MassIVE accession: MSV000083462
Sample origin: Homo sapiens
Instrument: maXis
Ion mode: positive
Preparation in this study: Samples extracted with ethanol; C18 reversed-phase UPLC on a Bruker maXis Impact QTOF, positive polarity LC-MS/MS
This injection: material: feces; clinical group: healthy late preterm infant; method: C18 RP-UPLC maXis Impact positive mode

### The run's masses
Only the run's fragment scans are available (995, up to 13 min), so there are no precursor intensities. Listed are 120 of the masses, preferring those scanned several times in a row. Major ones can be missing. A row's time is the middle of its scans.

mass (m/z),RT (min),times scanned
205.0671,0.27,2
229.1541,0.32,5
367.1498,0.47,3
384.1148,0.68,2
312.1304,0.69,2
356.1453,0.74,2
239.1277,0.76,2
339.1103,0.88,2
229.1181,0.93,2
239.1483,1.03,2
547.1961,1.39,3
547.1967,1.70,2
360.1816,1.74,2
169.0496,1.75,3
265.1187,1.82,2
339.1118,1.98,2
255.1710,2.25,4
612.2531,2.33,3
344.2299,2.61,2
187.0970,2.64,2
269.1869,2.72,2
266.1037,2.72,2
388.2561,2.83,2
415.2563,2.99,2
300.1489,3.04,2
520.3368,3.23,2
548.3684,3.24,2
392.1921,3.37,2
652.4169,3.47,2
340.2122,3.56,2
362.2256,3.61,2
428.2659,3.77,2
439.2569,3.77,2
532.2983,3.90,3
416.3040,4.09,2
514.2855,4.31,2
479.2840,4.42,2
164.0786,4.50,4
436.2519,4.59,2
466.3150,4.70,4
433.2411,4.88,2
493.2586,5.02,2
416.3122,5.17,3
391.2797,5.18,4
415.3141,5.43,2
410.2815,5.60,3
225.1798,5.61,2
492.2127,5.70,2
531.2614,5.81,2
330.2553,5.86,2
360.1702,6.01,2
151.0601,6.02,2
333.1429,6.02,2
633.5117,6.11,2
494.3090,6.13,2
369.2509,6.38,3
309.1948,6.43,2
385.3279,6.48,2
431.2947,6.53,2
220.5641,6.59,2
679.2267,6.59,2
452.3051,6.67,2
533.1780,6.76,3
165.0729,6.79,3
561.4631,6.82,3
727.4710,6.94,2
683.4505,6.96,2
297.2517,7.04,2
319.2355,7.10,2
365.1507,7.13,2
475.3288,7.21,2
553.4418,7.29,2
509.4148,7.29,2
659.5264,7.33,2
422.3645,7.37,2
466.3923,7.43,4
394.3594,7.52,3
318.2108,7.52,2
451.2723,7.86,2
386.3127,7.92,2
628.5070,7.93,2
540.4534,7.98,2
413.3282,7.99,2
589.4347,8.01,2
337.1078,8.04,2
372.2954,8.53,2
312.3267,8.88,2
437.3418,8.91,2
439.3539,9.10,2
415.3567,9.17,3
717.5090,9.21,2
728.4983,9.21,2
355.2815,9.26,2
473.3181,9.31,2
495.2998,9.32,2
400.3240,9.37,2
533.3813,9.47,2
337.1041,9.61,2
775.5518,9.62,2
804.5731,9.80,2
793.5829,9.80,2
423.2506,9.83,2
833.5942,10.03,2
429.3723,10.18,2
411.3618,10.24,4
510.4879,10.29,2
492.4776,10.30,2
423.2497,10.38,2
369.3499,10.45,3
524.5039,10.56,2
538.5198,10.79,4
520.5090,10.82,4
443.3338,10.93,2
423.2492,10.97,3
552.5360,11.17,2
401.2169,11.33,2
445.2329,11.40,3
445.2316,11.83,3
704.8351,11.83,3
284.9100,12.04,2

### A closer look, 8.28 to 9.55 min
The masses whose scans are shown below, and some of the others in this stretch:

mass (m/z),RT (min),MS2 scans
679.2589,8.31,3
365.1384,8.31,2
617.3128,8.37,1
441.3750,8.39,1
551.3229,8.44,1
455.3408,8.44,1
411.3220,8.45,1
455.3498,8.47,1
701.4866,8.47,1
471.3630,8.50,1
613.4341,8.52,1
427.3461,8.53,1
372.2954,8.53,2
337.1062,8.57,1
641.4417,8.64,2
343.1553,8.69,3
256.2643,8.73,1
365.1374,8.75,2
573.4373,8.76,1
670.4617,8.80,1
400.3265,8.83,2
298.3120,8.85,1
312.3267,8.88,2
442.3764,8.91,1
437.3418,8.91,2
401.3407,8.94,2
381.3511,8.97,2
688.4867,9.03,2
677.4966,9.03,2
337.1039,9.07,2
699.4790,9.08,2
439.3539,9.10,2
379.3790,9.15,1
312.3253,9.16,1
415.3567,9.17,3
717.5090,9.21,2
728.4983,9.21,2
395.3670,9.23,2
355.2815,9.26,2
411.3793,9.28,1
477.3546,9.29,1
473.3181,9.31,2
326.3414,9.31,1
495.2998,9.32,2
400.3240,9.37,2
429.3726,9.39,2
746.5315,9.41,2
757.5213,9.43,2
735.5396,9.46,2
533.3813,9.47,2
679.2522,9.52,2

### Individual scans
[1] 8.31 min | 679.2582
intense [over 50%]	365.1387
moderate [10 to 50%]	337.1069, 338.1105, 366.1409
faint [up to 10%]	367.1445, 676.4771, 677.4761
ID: Tentative formulas, best first: C33H43O15+ 0.36. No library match.

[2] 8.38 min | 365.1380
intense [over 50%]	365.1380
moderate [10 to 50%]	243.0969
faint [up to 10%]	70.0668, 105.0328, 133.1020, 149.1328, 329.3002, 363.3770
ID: Fragments with one fitting formula: 149.1328 C11H17+, 70.0668 C4H8N+. Often a marker: 70.0668 (proline immonium); isomers are possible. No formula scored well. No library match.

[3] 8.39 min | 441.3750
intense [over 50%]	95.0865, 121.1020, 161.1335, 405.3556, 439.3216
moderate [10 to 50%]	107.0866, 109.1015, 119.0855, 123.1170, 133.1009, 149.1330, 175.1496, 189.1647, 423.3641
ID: Likely formula C30H48O2 ([M+H]+, ion C30H49O2+). This scan alone may not settle the call.
Peak formulas, by exact mass:
423.3641 C30H47O+ (loss of H2O)
405.3556 C30H45+ (loss of 2 H2O)
189.1647 C14H21+
175.1496 C13H19+
161.1335 C12H17+
149.1330 C11H17+
133.1009 C10H13+
123.1170 C9H15+
121.1020 C9H13+
119.0855 C9H11+
109.1015 C8H13+
107.0866 C8H11+
95.0865 C7H11+

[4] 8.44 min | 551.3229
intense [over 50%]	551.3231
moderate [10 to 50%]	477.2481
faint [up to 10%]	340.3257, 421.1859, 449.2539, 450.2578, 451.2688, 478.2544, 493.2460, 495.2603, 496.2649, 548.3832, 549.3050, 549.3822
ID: Tentative composition C33H44FN2O4+. This scan alone may not settle the call.
Peak formulas, by exact mass:
551.3231 precursor
495.2603 C29H36FN2O4+ (loss of C4H8)
493.2460 C29H34FN2O4+ (loss of C4H10)
477.2481 C30H34FO4+ (loss of C3H10N2)
Chance of each structure for C33H43FN2O4 [M+H]+:
0.27 Cc1nc2c(cc(C3CCC(C)(C)CC3)n2C)c(-c2cc(F)c3c(c2C)CCCO3)c1C(OC(C)(C)C)C(=O)O
0.73 not listed

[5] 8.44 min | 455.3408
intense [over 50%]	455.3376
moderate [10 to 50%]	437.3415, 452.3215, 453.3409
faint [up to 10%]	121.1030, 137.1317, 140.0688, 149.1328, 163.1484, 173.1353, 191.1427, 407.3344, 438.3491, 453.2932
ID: Neutral losses: CH4S to 407.3344. Fragments with one fitting formula: 149.1328 C11H17+. No formula scored well. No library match.

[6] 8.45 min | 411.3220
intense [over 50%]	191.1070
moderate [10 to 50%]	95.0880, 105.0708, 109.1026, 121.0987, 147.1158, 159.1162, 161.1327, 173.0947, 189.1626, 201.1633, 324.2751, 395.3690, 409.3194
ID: Fragments with one fitting formula: 109.1026 C8H13+. No formula scored well. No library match.

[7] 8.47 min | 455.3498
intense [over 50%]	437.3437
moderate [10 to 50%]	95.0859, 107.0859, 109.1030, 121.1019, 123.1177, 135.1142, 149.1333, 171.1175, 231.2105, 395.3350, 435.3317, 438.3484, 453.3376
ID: Tentative composition C30H47O3+.
Peak formulas, by exact mass:
437.3437 C30H45O2+ (loss of H2O)
395.3350 C28H43O+ (loss of C2H4O2)
231.2105 C17H27+
171.1175 C13H15+
149.1333 C11H17+
123.1177 C9H15+
121.1019 C9H13+
107.0859 C8H11+
95.0859 C7H11+

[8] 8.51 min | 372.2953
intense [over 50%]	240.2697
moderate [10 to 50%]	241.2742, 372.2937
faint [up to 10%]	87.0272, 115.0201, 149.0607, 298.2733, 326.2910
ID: Tentative formulas, best first: C21H42NO2S+ 0.66. Top candidate: [M+H]+ of C21H41NO2S. Under C21H42NO2S+: fragment formulas: 326.2910 C20H40NS+, 298.2733 C18H36NO2+, 240.2697 C16H34N+, 87.0272 C4H7S+. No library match.

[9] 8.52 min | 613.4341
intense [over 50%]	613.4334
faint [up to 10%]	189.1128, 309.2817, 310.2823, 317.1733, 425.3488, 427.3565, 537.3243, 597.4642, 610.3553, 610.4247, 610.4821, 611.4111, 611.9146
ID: Tentative composition C32H62NaO9+. Another ion of the same compound would help confirm this.

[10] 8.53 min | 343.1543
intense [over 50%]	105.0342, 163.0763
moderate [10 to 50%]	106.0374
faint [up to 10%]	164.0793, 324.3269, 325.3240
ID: [M+H]+ of C20H22O5; best candidate, uncertain: Di(propylene glycol) dibenzoate, CC(COCC(C)OC(=O)c1ccccc1)OC(=O)c1ccccc1. Likely class: Benzene and substituted derivatives.
Peak formulas, by exact mass:
163.0763 C10H11O2+
105.0342 C7H5O+
Chance of each structure for C20H22O5 [M+H]+:
0.61 Di(propylene glycol) dibenzoate, CC(COCC(C)OC(=O)c1ccccc1)OC(=O)c1ccccc1
0.11 2-(2-benzoyloxypropoxy)propyl benzoate, CC(COC(=O)c1ccccc1)OCC(C)OC(=O)c1ccccc1
0.10 3-(3-benzoyloxypropoxy)propyl benzoate, O=C(OCCCOCCCOC(=O)c1ccccc1)c1ccccc1
0.09 2-(1-benzoyloxypropan-2-yloxy)propyl benzoate, CC(COC(=O)c1ccccc1)OC(C)COC(=O)c1ccccc1
0.09 not listed

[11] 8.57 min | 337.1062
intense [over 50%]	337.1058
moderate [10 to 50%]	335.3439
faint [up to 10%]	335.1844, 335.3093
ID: Tentative composition C18H18NaO5+. This scan alone may not settle the call.

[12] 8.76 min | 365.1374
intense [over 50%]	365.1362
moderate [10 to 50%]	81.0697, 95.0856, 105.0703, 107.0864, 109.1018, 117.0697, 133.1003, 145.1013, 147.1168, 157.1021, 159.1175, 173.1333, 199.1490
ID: [M+Na]+ of C20H22O5; best candidate, uncertain: Di(propylene glycol) dibenzoate, CC(COCC(C)OC(=O)c1ccccc1)OC(=O)c1ccccc1. Another ion of the same compound would help confirm this.
Peak formulas, by exact mass:
365.1362 precursor
199.1490 C15H19+
173.1333 C13H17+
159.1175 C12H15+
157.1021 C12H13+
147.1168 C11H15+
145.1013 C11H13+
117.0697 C9H9+
109.1018 C8H13+
107.0864 C8H11+
105.0703 C8H9+
95.0856 C7H11+
81.0697 C6H9+

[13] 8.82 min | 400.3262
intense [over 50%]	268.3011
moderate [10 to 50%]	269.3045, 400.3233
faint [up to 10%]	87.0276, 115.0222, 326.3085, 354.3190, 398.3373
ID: Likely formula C23H45NO2S ([M+H]+, ion C23H46NO2S+).
Peak formulas, by exact mass:
400.3233 precursor
354.3190 C22H44NS+ (loss of CH2O2)
268.3011 C18H38N+
115.0222 C5H7OS+
87.0276 C4H7S+

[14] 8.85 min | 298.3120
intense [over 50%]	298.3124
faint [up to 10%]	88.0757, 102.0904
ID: Likely formula C19H39NO ([M+H]+, ion C19H40NO+).
Peak formulas, by exact mass:
298.3124 precursor
102.0904 C5H12NO+
88.0757 C4H10NO+
Chance of each structure for C19H39NO [M+H]+:
0.11 nonadecanamide, CCCCCCCCCCCCCCCCCCC(N)=O
0.09 N-methyloctadecanamide, CCCCCCCCCCCCCCCCCC(=O)NC
0.80 not listed

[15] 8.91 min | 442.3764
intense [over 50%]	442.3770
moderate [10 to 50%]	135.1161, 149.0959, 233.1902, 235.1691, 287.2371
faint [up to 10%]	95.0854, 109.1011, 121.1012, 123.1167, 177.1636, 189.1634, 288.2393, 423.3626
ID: Tentative composition C30H49O2+. What was isolated is the M+1 isotope of that ion.

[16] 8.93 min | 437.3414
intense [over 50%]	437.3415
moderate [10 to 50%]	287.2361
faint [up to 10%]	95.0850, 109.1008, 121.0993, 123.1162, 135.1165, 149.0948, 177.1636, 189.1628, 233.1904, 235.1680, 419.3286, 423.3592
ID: Likely formula C30H44O2 ([M+H]+, ion C30H45O2+). This scan alone may not settle the call.
Peak formulas, by exact mass:
437.3415 precursor
419.3286 C30H43O+ (loss of H2O)
287.2361 C20H31O+
235.1680 C15H23O2+
233.1904 C16H25O+
189.1628 C14H21+
177.1636 C13H21+
149.0948 C10H13O+
135.1165 C10H15+
123.1162 C9H15+
121.0993 C9H13+
109.1008 C8H13+
95.0850 C7H11+
Chance of each structure for C30H44O2 [M+H]+:
0.10 CC1CCC2(C)CCC3(C)C(=CC(=O)C4C5(C)C=CC(=O)C(C)(C)C5CCC43C)C2C1C (in silico)
0.09 CC1(C)CCC2(C)CCC3(C)C(=CC(=O)C4C5(C)C=CC(=O)C(C)(C)C5CCC43C)C2C1 (in silico)
0.81 not listed

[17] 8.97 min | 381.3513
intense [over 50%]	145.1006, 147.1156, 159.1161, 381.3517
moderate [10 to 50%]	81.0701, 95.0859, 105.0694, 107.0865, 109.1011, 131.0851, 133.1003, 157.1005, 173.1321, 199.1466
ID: The ion is C28H45+. Likely class: Steroids and steroid derivatives.
Peak formulas, by exact mass:
381.3517 precursor
199.1466 C15H19+
173.1321 C13H17+
159.1161 C12H15+
157.1005 C12H13+
147.1156 C11H15+
145.1006 C11H13+
133.1003 C10H13+
131.0851 C10H11+
109.1011 C8H13+
107.0865 C8H11+
105.0694 C8H9+
95.0859 C7H11+
81.0701 C6H9+

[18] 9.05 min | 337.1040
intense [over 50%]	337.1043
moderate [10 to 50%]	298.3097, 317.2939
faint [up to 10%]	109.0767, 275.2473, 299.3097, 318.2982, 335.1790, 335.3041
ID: Tentative composition C18H18NaO5+. This scan alone may not settle the call.

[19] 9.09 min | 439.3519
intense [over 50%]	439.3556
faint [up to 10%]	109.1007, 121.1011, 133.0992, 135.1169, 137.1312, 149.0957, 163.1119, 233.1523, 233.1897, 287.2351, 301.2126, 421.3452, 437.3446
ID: Likely formula C30H46O2 ([M+H]+, ion C30H47O2+). Likely class: Prenol lipids. This scan alone may not settle the call.
Peak formulas, by exact mass:
439.3556 precursor
421.3452 C30H45O+ (loss of H2O)
301.2126 C20H29O2+
287.2351 C20H31O+
233.1897 C16H25O+
233.1523 C15H21O2+
163.1119 C11H15O+
149.0957 C10H13O+
137.1312 C10H17+
135.1169 C10H15+
133.0992 C10H13+
121.1011 C9H13+
109.1007 C8H13+
Chance of each structure for C30H46O2 [M+H]+:
0.24 Olean-12-ene-3,11-dione, CC1(C)CCC2(C)CCC3(C)C(=CC(=O)C4C5(C)CCC(=O)C(C)(C)C5CCC43C)C2C1
0.13 CC1CCC2(C)CCC3(C)C(=CC(=O)C4C5(C)CCC(=O)C(C)(C)C5CCC43C)C2C1C
0.10 CC1(CO)CCC2(C)CCC3(C)C(=CC(=O)C4C5(C)CC=CC(C)(C)C5CCC43C)C2C1
0.53 not listed

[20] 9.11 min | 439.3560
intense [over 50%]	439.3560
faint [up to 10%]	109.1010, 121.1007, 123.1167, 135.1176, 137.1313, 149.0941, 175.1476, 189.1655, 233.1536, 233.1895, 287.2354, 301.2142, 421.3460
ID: Likely formula C30H46O2 ([M+H]+, ion C30H47O2+). Likely class: Prenol lipids.
Peak formulas, by exact mass:
439.3560 precursor
421.3460 C30H45O+ (loss of H2O)
301.2142 C20H29O2+
287.2354 C20H31O+
233.1895 C16H25O+
233.1536 C15H21O2+
189.1655 C14H21+
175.1476 C13H19+
149.0941 C10H13O+
137.1313 C10H17+
135.1176 C10H15+
123.1167 C9H15+
121.1007 C9H13+
109.1010 C8H13+
Chance of each structure for C30H46O2 [M+H]+:
0.07 Olean-12-ene-3,11-dione, CC1(C)CCC2(C)CCC3(C)C(=CC(=O)C4C5(C)CCC(=O)C(C)(C)C5CCC43C)C2C1
0.03 CC1CCC2(C)CCC3(C)C(=CC(=O)C4C5(C)CCC(=O)C(C)(C)C5CCC43C)C2C1C
0.90 not listed

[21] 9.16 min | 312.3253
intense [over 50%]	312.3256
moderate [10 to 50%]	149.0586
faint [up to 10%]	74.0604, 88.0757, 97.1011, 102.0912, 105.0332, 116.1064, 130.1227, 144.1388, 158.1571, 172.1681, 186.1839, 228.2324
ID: The ion is C20H42NO+. This scan alone may not settle the call.

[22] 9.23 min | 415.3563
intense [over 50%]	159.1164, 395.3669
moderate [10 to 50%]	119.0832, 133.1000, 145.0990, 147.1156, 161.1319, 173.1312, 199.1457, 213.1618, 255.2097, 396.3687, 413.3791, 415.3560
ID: Likely formula C28H46O2 ([M+H]+, ion C28H47O2+). Likely class: Steroids and steroid derivatives. This scan alone may not settle the call.
Peak formulas, by exact mass:
415.3560 precursor
255.2097 C19H27+
213.1618 C16H21+
199.1457 C15H19+
173.1312 C13H17+
161.1319 C12H17+
159.1164 C12H15+
147.1156 C11H15+
133.1000 C10H13+
Chance of each structure for C28H46O2 [M+H]+:
0.16 7-Ketocampesterol, CC(C)C(C)CCC(C)C1CCC2C3C(=O)C=C4CC(O)CCC4(C)C3CCC12C
0.14 CC(C)C(C)CCC(C)C1CCC2C3C(C=O)=C4CC(O)CCC4(C)C3CCC12C
0.10 CCC(CCCC1CCC2C3C(=O)C=C4CC(O)CCC4(C)C3CCC12C)C(C)C
0.08 CC(CCCC(C)(C)C)C1CCC2C3C(=O)C=C4CC(O)CCC4(C)C3CCC12C
0.52 not listed

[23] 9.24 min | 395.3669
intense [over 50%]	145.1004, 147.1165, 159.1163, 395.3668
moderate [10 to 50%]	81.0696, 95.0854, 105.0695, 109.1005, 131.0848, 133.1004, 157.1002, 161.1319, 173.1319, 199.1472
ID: Tentative composition C29H47+.
Peak formulas, by exact mass:
395.3668 precursor
199.1472 C15H19+
173.1319 C13H17+
161.1319 C12H17+
159.1163 C12H15+
157.1002 C12H13+
147.1165 C11H15+
145.1004 C11H13+
133.1004 C10H13+
131.0848 C10H11+
109.1005 C8H13+
105.0695 C8H9+
95.0854 C7H11+
81.0696 C6H9+
Chance of each structure:
0.19 Ikshusterol, CCC(CCC(C)C1CCC2C3C(O)C=C4CC(O)CCC4(C)C3CCC12C)C(C)C as [M+H-2H2O]+
0.04 Stigmast-4-ene-3,6-diol, CCC(CCC(C)C1CCC2C3CC(O)C4=CC(O)CCC4(C)C3CCC12C)C(C)C as [M+H-2H2O]+
0.04 CCC(CCC(C)C1CCC2C3C=CC4=CC=CCC4(C)C3CCC12C)C(C)C as [M+H]+
0.73 not listed

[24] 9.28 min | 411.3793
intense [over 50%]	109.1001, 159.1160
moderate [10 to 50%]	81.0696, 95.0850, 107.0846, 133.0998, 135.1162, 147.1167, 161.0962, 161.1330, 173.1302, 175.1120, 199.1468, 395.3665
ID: Likely formula C26H50O3 ([M+H]+, ion C26H51O3+). This scan alone may not settle the call.
Peak formulas, by exact mass:
173.1302 C13H17+
161.1330 C12H17+
159.1160 C12H15+
147.1167 C11H15+
135.1162 C10H15+
133.0998 C10H13+
109.1001 C8H13+
107.0846 C8H11+
95.0850 C7H11+
81.0696 C6H9+

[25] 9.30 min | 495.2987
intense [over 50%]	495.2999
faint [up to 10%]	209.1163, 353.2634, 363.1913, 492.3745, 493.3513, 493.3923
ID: The ion is C29H45NaO3P+. Another ion of the same compound would help confirm this.

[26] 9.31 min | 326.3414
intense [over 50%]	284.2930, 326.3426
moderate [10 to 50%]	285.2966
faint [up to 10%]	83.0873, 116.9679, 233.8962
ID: Likely formula C21H43NO ([M+H]+, ion C21H44NO+).
Peak formulas, by exact mass:
326.3426 precursor
284.2930 C18H38NO+ (loss of C3H6)
83.0873 C6H11+

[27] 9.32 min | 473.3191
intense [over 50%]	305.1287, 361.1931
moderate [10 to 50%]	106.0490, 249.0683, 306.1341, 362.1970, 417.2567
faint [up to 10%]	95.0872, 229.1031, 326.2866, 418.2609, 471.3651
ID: Likely formula C29H45O3P ([M+H]+, ion C29H46O3P+). Likely class: Benzene and substituted derivatives.
Peak formulas, by exact mass:
417.2567 C25H38O3P+ (loss of C4H8)
361.1931 C21H30O3P+
305.1287 C17H22O3P+
229.1031 C18H13+
95.0872 C7H11+
Chance of each structure for C29H45O3P [M+H]+:
0.25 CC(C)(C)c1ccc(OP(C)(=O)Oc2ccc(C(C)(C)C)cc2C(C)(C)C)c(C(C)(C)C)c1
0.14 bis(2,4-ditert-butylphenyl) methyl phosphite, COP(Oc1ccc(C(C)(C)C)cc1C(C)(C)C)Oc1ccc(C(C)(C)C)cc1C(C)(C)C
0.11 Cc1cc(C(C)(C)C)c(OP(O)Oc2ccc(C(C)(C)C)cc2C(C)(C)C)c(C(C)(C)C)c1
0.50 not listed

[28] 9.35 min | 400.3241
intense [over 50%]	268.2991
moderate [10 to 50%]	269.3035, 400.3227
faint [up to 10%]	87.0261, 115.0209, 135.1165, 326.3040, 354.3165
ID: Likely formula C23H45NO2S ([M+H]+, ion C23H46NO2S+).
Peak formulas, by exact mass:
400.3227 precursor
268.2991 C18H38N+
135.1165 C10H15+
115.0209 C5H7OS+
87.0261 C4H7S+

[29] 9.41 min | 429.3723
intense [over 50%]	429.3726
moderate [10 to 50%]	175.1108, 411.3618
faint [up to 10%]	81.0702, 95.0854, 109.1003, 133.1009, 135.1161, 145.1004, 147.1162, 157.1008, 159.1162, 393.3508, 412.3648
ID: [M+H]+ of C29H48O2; a weak lead is CCC(CCC(C)C1CCC2C3C(=O)C=C4CC(O)CCC4(C)C3CCC12C)C(C)C or something close to it.
Peak formulas, by exact mass:
429.3726 precursor
411.3618 C29H47O+ (loss of H2O)
393.3508 C29H45+ (loss of 2 H2O)
175.1108 C12H15O+
159.1162 C12H15+
157.1008 C12H13+
147.1162 C11H15+
145.1004 C11H13+
135.1161 C10H15+
133.1009 C10H13+
109.1003 C8H13+
95.0854 C7H11+
81.0702 C6H9+
Chance of each structure for C29H48O2 [M+H]+:
0.24 CCC(CCC(C)C1CCC2C3C(=O)C=C4CC(O)CCC4(C)C3CCC12C)C(C)C
0.10 6alpha-hydroxystigmast-4-en-3-one, CCC(CCC(C)C1CCC2C3CC(O)C4=CC(=O)CCC4(C)C3CCC12C)C(C)C
0.05 CCC(CCC(C)C1CCC2C3C(C=O)=C4CC(O)CCC4(C)C3CCC12C)C(C)C
0.61 not listed

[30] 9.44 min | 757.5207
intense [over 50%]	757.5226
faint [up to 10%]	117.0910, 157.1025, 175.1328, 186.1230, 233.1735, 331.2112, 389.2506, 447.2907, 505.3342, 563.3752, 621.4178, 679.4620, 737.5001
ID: Tentative composition C42H75N2NaO6P+. Another ion of the same compound would help confirm this.
Peak formulas, by exact mass:
757.5226 precursor
186.1230 C11H17NNa+
175.1328 C9H19O3+
157.1025 C12H13+
117.0910 C6H13O2+

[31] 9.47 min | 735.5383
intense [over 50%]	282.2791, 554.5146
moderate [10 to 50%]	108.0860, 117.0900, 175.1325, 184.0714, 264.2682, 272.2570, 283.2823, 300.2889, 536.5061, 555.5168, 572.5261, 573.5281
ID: Tentative composition C42H76N2O6P+. This scan alone may not settle the call.
Peak formulas, by exact mass:
536.5061 C34H66NO3+
300.2889 C18H38NO2+
282.2791 C18H36NO+
272.2570 C16H34NO2+
264.2682 C18H34N+
184.0714 C5H15NO4P+
175.1325 C9H19O3+
117.0900 C6H13O2+

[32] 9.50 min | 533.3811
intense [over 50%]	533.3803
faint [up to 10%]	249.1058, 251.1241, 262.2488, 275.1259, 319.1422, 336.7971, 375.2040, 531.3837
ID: Tentative composition C30H54NaO6+. Another ion of the same compound would help confirm this.

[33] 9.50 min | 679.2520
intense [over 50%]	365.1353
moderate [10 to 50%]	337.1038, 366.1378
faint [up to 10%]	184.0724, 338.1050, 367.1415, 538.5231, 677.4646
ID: Tentative formulas, best first: C40H39O10+ 0.21. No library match.

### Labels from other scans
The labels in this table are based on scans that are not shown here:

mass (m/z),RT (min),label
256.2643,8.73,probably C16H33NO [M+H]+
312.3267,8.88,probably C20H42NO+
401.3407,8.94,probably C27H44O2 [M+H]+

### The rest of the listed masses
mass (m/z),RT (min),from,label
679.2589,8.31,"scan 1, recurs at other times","unknown (perhaps background, or a peak's tail)"
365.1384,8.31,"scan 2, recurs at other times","unknown (perhaps background, or a peak's tail)"
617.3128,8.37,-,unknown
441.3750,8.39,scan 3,probably C30H48O2 [M+H]+
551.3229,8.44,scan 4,tentatively C33H44FN2O4+
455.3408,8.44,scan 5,unknown
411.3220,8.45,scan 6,unknown
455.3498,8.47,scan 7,tentatively C30H47O3+
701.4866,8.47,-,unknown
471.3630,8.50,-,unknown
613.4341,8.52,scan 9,tentatively C32H62NaO9+
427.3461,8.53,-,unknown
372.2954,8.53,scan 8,unknown
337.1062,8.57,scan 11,tentatively C18H18NaO5+
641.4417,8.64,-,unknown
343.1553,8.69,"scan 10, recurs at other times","tentatively Di(propylene glycol) dibenzoate, C20H22O5 [M+H]+, usually a lab contaminant (perhaps background, or a peak's tail)"
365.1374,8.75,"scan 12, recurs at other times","tentatively Di(propylene glycol) dibenzoate, C20H22O5 [M+Na]+, usually a lab contaminant (perhaps background, or a peak's tail)"
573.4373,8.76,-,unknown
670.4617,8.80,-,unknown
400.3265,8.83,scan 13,probably C23H45NO2S [M+H]+
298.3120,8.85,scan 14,probably C19H39NO [M+H]+
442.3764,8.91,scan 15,perhaps an isotope peak of C30H49O2+
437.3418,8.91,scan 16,probably C30H44O2 [M+H]+
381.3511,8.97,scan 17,C28H45+
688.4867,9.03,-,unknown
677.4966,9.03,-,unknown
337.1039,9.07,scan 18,tentatively C18H18NaO5+
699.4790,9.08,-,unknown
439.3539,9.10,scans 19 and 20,probably C30H46O2 [M+H]+
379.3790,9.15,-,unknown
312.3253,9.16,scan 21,probably C20H42NO+
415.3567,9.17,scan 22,probably C28H46O2 [M+H]+
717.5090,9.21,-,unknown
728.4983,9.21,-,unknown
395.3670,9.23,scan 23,tentatively C29H47+
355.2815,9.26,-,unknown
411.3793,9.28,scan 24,probably C26H50O3 [M+H]+
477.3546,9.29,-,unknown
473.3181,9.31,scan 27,probably C29H45O3P [M+H]+
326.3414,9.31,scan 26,probably C21H43NO [M+H]+
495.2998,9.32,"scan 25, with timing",probably [M+Na]+ of the molecule that gives 473.3181 (C29H45O3P)
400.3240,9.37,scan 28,probably C23H45NO2S [M+H]+
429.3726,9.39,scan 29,"tentatively CCC(CCC(C)C1CCC2C3C(=O)C=C4CC(O)CCC4(C)C3CCC12C)C(C)C or an isomer, C29H48O2 [M+H]+"
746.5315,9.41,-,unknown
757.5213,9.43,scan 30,tentatively C42H75N2NaO6P+
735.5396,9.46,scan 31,tentatively C42H76N2O6P+
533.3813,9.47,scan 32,tentatively C30H54NaO6+
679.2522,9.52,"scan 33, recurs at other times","unknown (perhaps background, or a peak's tail)"

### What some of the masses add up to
- At 9.31 min, 2 masses probably come from one molecule, C29H45O3P: 473.3181 [M+H]+ and 495.2998 [M+Na]+.